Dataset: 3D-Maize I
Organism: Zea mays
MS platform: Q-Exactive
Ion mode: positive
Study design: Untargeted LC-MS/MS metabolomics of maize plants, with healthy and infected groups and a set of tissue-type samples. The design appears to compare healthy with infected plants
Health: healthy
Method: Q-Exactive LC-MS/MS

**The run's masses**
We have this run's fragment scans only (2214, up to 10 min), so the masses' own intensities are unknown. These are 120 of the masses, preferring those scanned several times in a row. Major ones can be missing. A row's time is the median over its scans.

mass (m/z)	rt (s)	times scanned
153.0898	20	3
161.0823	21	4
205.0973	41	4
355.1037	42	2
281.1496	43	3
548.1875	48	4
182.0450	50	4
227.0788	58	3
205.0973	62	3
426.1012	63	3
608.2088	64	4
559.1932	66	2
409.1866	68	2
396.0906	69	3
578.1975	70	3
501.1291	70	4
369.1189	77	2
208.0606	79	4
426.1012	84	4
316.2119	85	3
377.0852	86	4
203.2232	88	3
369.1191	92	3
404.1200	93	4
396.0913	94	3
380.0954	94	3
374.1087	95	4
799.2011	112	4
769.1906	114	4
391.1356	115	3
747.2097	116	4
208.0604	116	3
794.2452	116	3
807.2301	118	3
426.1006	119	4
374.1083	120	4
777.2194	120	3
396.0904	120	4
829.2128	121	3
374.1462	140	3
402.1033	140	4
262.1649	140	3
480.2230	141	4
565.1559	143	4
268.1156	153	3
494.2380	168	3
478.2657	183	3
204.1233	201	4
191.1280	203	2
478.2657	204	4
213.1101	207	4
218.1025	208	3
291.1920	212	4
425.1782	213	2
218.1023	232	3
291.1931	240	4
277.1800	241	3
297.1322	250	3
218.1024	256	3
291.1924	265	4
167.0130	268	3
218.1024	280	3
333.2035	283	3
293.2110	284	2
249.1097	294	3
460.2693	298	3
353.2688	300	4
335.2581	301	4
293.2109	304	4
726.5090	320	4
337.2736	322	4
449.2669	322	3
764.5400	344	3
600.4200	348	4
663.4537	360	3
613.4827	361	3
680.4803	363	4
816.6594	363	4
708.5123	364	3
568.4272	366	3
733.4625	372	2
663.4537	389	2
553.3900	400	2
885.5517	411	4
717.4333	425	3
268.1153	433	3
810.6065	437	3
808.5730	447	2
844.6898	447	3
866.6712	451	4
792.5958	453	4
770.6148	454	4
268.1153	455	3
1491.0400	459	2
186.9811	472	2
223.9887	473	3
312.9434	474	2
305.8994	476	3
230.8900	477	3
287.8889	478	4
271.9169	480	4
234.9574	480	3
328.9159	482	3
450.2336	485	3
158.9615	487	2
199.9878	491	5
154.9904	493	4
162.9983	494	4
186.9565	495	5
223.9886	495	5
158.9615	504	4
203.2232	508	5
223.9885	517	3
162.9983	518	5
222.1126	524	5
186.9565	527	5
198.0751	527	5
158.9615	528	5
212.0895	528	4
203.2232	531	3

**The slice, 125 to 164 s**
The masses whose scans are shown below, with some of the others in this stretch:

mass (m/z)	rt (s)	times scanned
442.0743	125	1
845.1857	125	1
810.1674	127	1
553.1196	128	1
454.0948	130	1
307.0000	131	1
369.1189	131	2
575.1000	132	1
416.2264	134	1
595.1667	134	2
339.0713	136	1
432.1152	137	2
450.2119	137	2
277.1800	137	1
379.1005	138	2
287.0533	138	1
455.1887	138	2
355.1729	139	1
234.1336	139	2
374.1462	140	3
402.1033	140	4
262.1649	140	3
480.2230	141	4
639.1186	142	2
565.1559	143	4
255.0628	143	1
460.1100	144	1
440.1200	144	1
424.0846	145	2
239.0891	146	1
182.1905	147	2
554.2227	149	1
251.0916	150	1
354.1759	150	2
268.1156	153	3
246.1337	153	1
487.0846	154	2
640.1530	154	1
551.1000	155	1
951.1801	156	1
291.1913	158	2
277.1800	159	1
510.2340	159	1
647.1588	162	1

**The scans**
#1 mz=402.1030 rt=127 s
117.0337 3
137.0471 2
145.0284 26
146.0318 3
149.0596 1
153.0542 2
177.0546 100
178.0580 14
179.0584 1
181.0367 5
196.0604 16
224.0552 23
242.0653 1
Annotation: The ion is C16H20NO11+. Confidence 0.96.
Assigned peaks:
- m/z 145.0284 C9H5O2+
- m/z 177.0546 C10H9O3+
- m/z 196.0604 C9H10NO4+
- m/z 224.0552 C10H10NO5+

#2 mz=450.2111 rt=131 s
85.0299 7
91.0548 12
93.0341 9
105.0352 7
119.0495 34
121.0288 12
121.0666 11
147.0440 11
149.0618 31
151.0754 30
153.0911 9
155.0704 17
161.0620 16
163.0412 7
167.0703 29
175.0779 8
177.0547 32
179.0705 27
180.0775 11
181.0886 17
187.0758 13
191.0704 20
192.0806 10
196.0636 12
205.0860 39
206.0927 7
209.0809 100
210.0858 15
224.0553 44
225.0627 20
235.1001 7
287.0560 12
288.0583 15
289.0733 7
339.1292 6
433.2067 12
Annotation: The ion is C23H32NO8+. Confidence 0.95.
Assigned peaks:
- m/z 91.0548 C7H7+
- m/z 93.0341 C6H5O+
- m/z 119.0495 C8H7O+
- m/z 121.0288 C7H5O2+
- m/z 147.0440 C9H7O2+
- m/z 151.0754 C9H11O2+
- m/z 153.0911 C9H13O2+
- m/z 155.0704 C8H11O3+
- m/z 167.0703 C9H11O3+
- m/z 177.0547 C10H9O3+
- m/z 179.0705 C10H11O3+
- m/z 181.0886 C13H11N+•
- m/z 187.0758 C12H11O2+
- m/z 191.0704 C11H11O3+
- m/z 192.0806 C14H10N+
- m/z 205.0860 C12H13O3+
- m/z 209.0809 C11H13O4+
- m/z 224.0553 C10H10NO5+

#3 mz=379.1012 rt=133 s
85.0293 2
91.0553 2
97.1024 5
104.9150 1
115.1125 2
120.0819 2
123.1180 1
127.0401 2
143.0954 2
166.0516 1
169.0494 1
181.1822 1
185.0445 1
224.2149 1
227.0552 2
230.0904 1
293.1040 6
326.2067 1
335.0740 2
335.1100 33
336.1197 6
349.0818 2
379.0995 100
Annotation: [M+Na]+ of C16H20O9; a weak lead is O=C(O)CC(=O)OCC1OC(OCc2ccccc2)C(O)C(O)C1O or something close to it. Confidence 0.62.
Assigned peaks:
- m/z 85.0293 C4H5O2+
- m/z 91.0553 C7H7+
- m/z 97.1024 C7H13+
- m/z 115.1125 C7H15O+
- m/z 127.0401 C6H7O3+
- m/z 185.0445 C8H9O5+
- m/z 227.0552 C10H11O6+
- m/z 293.1040 C15H17O6+ (loss of CH3NaO3)
- m/z 335.0740 C14H16NaO8+ (loss of C2H4O)
- m/z 335.1100 C15H20NaO7+ (loss of CO2)
- m/z 379.0995 precursor

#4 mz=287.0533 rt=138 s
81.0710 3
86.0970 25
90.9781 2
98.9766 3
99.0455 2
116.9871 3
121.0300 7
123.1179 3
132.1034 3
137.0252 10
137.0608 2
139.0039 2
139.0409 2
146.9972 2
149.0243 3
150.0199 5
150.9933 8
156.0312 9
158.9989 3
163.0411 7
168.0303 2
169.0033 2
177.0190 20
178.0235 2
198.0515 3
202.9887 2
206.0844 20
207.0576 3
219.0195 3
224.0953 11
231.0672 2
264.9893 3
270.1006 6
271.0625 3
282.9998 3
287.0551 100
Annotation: Low-mass fragments fit 137.0608 C8H9O2+, 86.0970 C5H12N+. Often a marker: 86.0970 (leucine or isoleucine immonium); isomers are possible. No formula scored well. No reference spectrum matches.

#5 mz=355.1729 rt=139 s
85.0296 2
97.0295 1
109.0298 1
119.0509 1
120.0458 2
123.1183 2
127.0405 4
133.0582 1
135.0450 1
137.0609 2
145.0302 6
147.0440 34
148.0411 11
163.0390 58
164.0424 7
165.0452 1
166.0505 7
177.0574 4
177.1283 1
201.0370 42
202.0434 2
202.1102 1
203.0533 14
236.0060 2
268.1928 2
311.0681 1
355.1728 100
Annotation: C16H28NaO7+; most likely C16H28O7 as [M+Na]+. No structure assigned. Confidence 0.93.
Assigned peaks:
- m/z 147.0440 C9H7O2+
- m/z 163.0390 C9H7O3+
- m/z 201.0370 C6H10NaO6+
- m/z 203.0533 C6H12NaO6+
- m/z 355.1728 precursor

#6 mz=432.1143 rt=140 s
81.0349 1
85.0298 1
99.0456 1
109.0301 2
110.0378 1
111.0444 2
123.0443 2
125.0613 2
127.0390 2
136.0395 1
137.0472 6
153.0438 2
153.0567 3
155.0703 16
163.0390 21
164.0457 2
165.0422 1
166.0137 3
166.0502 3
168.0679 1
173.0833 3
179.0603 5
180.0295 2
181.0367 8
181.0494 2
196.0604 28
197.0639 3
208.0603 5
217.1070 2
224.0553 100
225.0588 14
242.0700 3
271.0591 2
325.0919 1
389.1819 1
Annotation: C17H22NO12+; most likely C17H21NO12 as [M+H]+. No structure assigned. Confidence 0.97.
Assigned peaks:
- m/z 155.0703 C8H11O3+
- m/z 163.0390 C9H7O3+
- m/z 196.0604 C9H10NO4+
- m/z 208.0603 C10H10NO4+
- m/z 224.0553 C10H10NO5+

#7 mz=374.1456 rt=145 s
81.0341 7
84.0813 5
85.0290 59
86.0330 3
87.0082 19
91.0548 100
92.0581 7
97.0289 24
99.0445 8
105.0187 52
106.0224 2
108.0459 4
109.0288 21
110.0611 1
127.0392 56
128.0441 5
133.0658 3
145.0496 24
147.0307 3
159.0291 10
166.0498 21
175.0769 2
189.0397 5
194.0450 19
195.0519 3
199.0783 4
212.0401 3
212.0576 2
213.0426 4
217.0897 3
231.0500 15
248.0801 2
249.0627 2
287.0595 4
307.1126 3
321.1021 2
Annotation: This mass peaks at the same time as that of scan 3, and the two masses fit one molecule, C16H20O9, as [M+Na]+ there and [M+NH4]+ here. That would make the ion C16H24NO9+.
Assigned peaks:
- m/z 81.0341 C5H5O+
- m/z 85.0290 C4H5O2+
- m/z 87.0082 C3H3O3+
- m/z 91.0548 C7H7+
- m/z 97.0289 C5H5O2+
- m/z 99.0445 C5H7O2+
- m/z 105.0187 C3H5O4+
- m/z 109.0288 C6H5O2+
- m/z 127.0392 C6H7O3+
- m/z 145.0496 C6H9O4+
- m/z 159.0291 C6H7O5+
- m/z 166.0498 C8H8NO3+
- m/z 189.0397 C7H9O6+
- m/z 194.0450 C9H8NO4+
- m/z 231.0500 C9H11O7+

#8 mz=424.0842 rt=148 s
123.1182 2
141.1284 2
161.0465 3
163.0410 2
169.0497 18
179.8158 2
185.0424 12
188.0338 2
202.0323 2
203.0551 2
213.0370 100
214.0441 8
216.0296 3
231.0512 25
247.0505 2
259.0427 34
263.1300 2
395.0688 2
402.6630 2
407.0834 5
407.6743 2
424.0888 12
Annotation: C16H19NNaO11+; most likely C16H19NO11 as [M+Na]+. No structure assigned. Another ion of the same compound would help confirm this. Confidence 0.92.
Assigned peaks:
- m/z 169.0497 C8H9O4+
- m/z 185.0424 C6H10NaO5+
- m/z 213.0370 C7H10NaO6+
- m/z 231.0512 C9H11O7+
- m/z 259.0427 C8H12NaO8+
- m/z 424.0888 precursor

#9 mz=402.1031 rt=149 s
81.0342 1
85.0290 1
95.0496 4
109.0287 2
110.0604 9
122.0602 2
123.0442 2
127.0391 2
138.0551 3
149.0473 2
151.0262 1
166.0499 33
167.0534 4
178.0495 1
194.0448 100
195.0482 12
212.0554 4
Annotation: C16H20NO11+; most likely C16H19NO11 as [M+H]+. No structure assigned. Confidence 0.99.
Assigned peaks:
- m/z 110.0604 C6H8NO+
- m/z 166.0499 C8H8NO3+
- m/z 194.0448 C9H8NO4+

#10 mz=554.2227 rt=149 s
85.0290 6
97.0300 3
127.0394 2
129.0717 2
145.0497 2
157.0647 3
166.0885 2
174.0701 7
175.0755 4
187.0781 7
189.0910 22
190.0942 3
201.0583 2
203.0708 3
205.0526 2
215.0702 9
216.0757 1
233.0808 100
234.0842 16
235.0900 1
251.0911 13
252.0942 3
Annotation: C26H36NO12+; most likely C26H32O12 as [M+NH4]+. No structure assigned. Confidence 0.99.
Assigned peaks:
- m/z 85.0290 C4H5O2+
- m/z 189.0910 C12H13O2+
- m/z 215.0702 C13H11O3+
- m/z 233.0808 C13H13O4+
- m/z 251.0911 C13H15O5+

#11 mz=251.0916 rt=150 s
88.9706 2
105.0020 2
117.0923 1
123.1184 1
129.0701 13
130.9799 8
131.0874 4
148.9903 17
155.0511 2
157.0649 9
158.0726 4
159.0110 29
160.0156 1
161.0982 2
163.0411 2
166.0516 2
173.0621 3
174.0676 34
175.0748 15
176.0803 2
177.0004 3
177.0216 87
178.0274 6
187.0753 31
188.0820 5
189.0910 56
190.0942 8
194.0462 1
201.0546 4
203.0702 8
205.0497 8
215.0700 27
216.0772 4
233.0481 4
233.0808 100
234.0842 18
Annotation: C13H15O5+; most likely C13H14O5 as [M+H]+. No structure assigned. Confidence 0.95.
Ranked candidates for C13H14O5 [M+H]+:
- 0.06 Citrinin, CC1=C2C(=COC(C)C2C)C(=O)C(C(=O)O)=C1O
- 0.04 Clearanol H, C=C1OC(=O)c2c(O)cc(OC)c(CO)c2C1C
- 0.90 not listed
Assigned peaks:
- m/z 129.0701 C10H9+
- m/z 157.0649 C11H9O+ (loss of C2H6O4)
- m/z 174.0676 C11H10O2+•
- m/z 187.0753 C12H11O2+ (loss of CH2O2 + H2O)
- m/z 189.0910 C12H13O2+ (loss of CH2O3)
- m/z 201.0546 C12H9O3+
- m/z 203.0702 C12H11O3+ (loss of CH4O2)
- m/z 205.0497 C11H9O4+ (loss of C2H6O)
- m/z 215.0700 C13H11O3+ (loss of 2 H2O)
- m/z 233.0808 C13H13O4+ (loss of H2O)

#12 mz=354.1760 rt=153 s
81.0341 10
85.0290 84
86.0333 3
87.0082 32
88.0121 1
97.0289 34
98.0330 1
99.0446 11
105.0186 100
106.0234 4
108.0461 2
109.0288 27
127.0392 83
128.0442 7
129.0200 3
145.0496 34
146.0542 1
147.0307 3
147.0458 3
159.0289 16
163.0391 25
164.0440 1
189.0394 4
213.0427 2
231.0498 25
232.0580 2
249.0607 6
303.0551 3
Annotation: C14H28NO9+; most likely C14H24O9 as [M+NH4]+. No structure assigned. Confidence 0.99.
Ranked candidates for C14H24O9 [M+NH4]+:
- 0.07 CC(C)CCOC1OC(COC(=O)CC(=O)O)C(O)C(O)C1O (in silico)
- 0.05 CCCCCOC1OC(COC(=O)CC(=O)O)C(O)C(O)C1O (in silico)
- 0.88 not listed
Assigned peaks:
- m/z 81.0341 C5H5O+
- m/z 85.0290 C4H5O2+
- m/z 87.0082 C3H3O3+
- m/z 97.0289 C5H5O2+
- m/z 99.0446 C5H7O2+
- m/z 105.0186 C3H5O4+
- m/z 109.0288 C6H5O2+
- m/z 127.0392 C6H7O3+
- m/z 145.0496 C6H9O4+
- m/z 159.0289 C6H7O5+
- m/z 163.0391 C9H7O3+
- m/z 189.0394 C7H9O6+

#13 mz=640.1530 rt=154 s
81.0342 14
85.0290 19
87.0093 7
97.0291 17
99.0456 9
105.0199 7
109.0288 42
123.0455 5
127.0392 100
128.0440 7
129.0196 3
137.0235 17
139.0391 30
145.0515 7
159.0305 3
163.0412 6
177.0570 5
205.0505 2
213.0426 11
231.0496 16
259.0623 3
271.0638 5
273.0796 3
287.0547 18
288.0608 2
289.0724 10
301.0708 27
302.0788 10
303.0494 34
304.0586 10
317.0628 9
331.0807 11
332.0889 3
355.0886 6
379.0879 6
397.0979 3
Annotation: C27H30NO17+; most likely C27H26O17 as [M+NH4]+. No structure assigned. Confidence 0.76.
Ranked candidates for C27H26O17 [M+NH4]+:
- 0.30 O=C(O)CC(=O)OCC1OC(OC2=Cc3c(O)cc(O)cc3OC2c2ccc(O)c(O)c2)C(O)C(OC(=O)CC(=O)O)C1O
- 0.03 O=C(O)CC(=O)OCC1OC(OC2=Cc3c(O)cc(O)cc3OC2c2ccc(O)c(O)c2)C(OC(=O)CC(=O)O)C(O)C1O (in silico)
- 0.67 not listed
Assigned peaks:
- m/z 81.0342 C5H5O+
- m/z 85.0290 C4H5O2+
- m/z 97.0291 C5H5O2+
- m/z 109.0288 C6H5O2+
- m/z 127.0392 C6H7O3+
- m/z 137.0235 C7H5O3+
- m/z 139.0391 C7H7O3+
- m/z 213.0426 C12H7NO3+•
- m/z 231.0496 C9H11O7+
- m/z 287.0547 C15H11O6+
- m/z 289.0724 C15H13O6+
- m/z 301.0708 C16H13O6+
- m/z 302.0788 C16H14O6+•
- m/z 303.0494 C15H11O7+
- m/z 331.0807 C17H15O7+
- m/z 355.0886 C12H19O12+
- m/z 379.0879 C14H19O12+

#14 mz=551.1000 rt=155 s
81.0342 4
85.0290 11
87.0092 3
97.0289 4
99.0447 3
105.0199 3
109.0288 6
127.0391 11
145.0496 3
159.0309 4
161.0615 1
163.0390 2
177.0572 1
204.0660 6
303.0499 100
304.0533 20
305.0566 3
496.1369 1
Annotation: C24H23O15+; most likely C24H22O15 as [M+H]+. No structure assigned. Confidence 0.97. Class: Flavonoids.
Assigned peaks:
- m/z 81.0342 C5H5O+
- m/z 85.0290 C4H5O2+
- m/z 109.0288 C6H5O2+
- m/z 127.0391 C6H7O3+
- m/z 303.0499 C15H11O7+

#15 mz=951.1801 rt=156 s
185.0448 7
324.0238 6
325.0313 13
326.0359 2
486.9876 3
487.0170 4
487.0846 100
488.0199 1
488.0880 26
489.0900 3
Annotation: The ion is C42H40NaO24+. Confidence 0.98.
Assigned peaks:
- m/z 185.0448 C8H9O5+
- m/z 325.0313 C15H10NaO7+

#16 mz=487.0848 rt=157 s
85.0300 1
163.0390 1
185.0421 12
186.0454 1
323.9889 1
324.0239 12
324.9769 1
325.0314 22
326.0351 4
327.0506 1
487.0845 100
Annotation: The ion is C21H20NaO12+. Confidence 1.00.
Assigned peaks:
- m/z 163.0390 C9H7O3+
- m/z 185.0421 C6H10NaO5+
- m/z 324.0239 C15H9NaO7+•
- m/z 325.0314 C15H10NaO7+
- m/z 487.0845 precursor

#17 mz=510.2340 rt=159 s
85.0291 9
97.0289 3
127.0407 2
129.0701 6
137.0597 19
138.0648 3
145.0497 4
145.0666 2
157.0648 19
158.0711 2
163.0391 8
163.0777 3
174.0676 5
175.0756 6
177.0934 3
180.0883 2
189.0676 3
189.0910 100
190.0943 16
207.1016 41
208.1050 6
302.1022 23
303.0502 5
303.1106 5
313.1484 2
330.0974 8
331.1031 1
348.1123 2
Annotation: The ion is C25H36NO10+. Confidence 1.00.
Assigned peaks:
- m/z 85.0291 C4H5O2+
- m/z 129.0701 C10H9+
- m/z 137.0597 C8H9O2+
- m/z 157.0648 C11H9O+
- m/z 163.0391 C9H7O3+
- m/z 175.0756 C11H11O2+
- m/z 189.0910 C12H13O2+
- m/z 207.1016 C12H15O3+
- m/z 302.1022 C16H16NO5+

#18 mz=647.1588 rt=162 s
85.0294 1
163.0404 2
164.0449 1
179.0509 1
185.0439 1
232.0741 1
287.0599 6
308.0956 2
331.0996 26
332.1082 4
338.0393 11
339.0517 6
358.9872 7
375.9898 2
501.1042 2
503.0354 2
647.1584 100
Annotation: isorhamnetin-3-O-rutinoside, COc1cc(-c2oc3cc(O)cc(O)c3c(=O)c2OC2OC(COC3OC(C)C(O)C(O)C3O)C(O)C(O)C2O)ccc1O or a close isomer (C28H32O16, [M+Na]+). Confidence 0.97. Class: Flavonoids.
Ranked candidates for C28H32O16 [M+Na]+:
- 0.22 isorhamnetin-3-O-rutinoside, COc1cc(-c2oc3cc(O)cc(O)c3c(=O)c2OC2OC(COC3OC(C)C(O)C(O)C3O)C(O)C(O)C2O)ccc1O
- 0.10 Isorhamnetin 3-O-neohesperidoside, COc1cc(-c2oc3cc(O)cc(O)c3c(=O)c2OC2OC(CO)C(O)C(O)C2OC2OC(C)C(O)C(O)C2O)ccc1O
- 0.08 Tamarixetin 3-robinobioside, COc1ccc(-c2oc3cc(O)cc(O)c3c(=O)c2OC2OC(COC3OC(C)C(O)C(O)C3O)C(O)C(O)C2O)cc1O
- 0.07 7-O-Methylrutin, COc1cc(O)c2c(=O)c(OC3OC(COC4OC(C)C(O)C(O)C4O)C(O)C(O)C3O)c(-c3ccc(O)c(O)c3)oc2c1
- 0.03 COc1cc(-c2oc3cc(O)cc(O)c3c(=O)c2OC2OC(CO)C(OC3OC(C)C(O)C(O)C3O)C(O)C2O)ccc1O
- 0.50 not listed
Assigned peaks:
- m/z 163.0404 C9H7O3+
- m/z 331.0996 C12H20NaO9+
- m/z 338.0393 C16H11NaO7+•
- m/z 339.0517 C18H11O7+
- m/z 358.9872 C10H8NaO13+
- m/z 647.1584 precursor

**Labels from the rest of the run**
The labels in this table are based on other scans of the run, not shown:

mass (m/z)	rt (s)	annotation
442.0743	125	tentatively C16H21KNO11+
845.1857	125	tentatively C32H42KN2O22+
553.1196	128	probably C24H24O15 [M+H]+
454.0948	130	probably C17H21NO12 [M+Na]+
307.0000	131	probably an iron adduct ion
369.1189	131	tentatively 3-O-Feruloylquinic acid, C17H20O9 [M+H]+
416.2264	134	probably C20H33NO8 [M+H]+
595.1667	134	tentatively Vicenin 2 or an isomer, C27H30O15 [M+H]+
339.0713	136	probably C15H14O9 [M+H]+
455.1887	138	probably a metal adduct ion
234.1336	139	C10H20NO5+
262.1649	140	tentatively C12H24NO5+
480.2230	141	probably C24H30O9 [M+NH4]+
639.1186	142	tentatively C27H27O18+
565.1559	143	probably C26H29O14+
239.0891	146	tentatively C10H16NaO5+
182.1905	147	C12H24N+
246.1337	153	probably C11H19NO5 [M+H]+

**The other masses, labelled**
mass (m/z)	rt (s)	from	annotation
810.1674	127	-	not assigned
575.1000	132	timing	probably [M+Na]+ of the molecule that gives 553.1196 (C24H24O15)
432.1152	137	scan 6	probably C17H21NO12 [M+H]+
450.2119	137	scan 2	C23H32NO8+
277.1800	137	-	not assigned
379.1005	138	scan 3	tentatively O=C(O)CC(=O)OCC1OC(OCc2ccccc2)C(O)C(O)C1O or an isomer, C16H20O9 [M+Na]+
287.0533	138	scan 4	not assigned
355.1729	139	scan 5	probably C16H28O7 [M+Na]+
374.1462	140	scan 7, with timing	probably [M+NH4]+ of the molecule that gives 379.1005 (tentatively O=C(O)CC(=O)OCC1OC(OCc2ccccc2)C(O)C(O)C1O or an isomer)
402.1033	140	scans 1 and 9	probably C16H19NO11 [M+H]+
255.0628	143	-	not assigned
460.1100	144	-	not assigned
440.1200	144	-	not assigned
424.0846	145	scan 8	probably C16H19NO11 [M+Na]+
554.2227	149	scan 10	probably C26H32O12 [M+NH4]+
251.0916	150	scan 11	probably C13H14O5 [M+H]+
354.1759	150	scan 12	probably C14H24O9 [M+NH4]+
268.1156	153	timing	probably [M+Na]+ of the molecule that gives 246.1337 (C11H19NO5)
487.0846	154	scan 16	C21H20NaO12+
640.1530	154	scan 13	probably C27H26O17 [M+NH4]+
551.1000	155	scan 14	probably C24H22O15 [M+H]+
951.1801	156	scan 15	C42H40NaO24+
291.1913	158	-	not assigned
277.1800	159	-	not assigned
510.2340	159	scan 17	C25H36NO10+
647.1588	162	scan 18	isorhamnetin-3-O-rutinoside or an isomer, C28H32O16 [M+Na]+

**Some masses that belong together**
- At 128 s, 2 masses probably come from one molecule, C24H24O15: 553.1196 [M+H]+ and 575.1000 [M+Na]+.
- At 138 s, 2 masses probably come from one molecule, tentatively O=C(O)CC(=O)OCC1OC(OCc2ccccc2)C(O)C(O)C1O or an isomer (C16H20O9): 379.1005 [M+Na]+ and 374.1462 [M+NH4]+.
- At 153 s, 2 masses probably come from one molecule, C11H19NO5: 246.1337 [M+H]+ and 268.1156 [M+Na]+.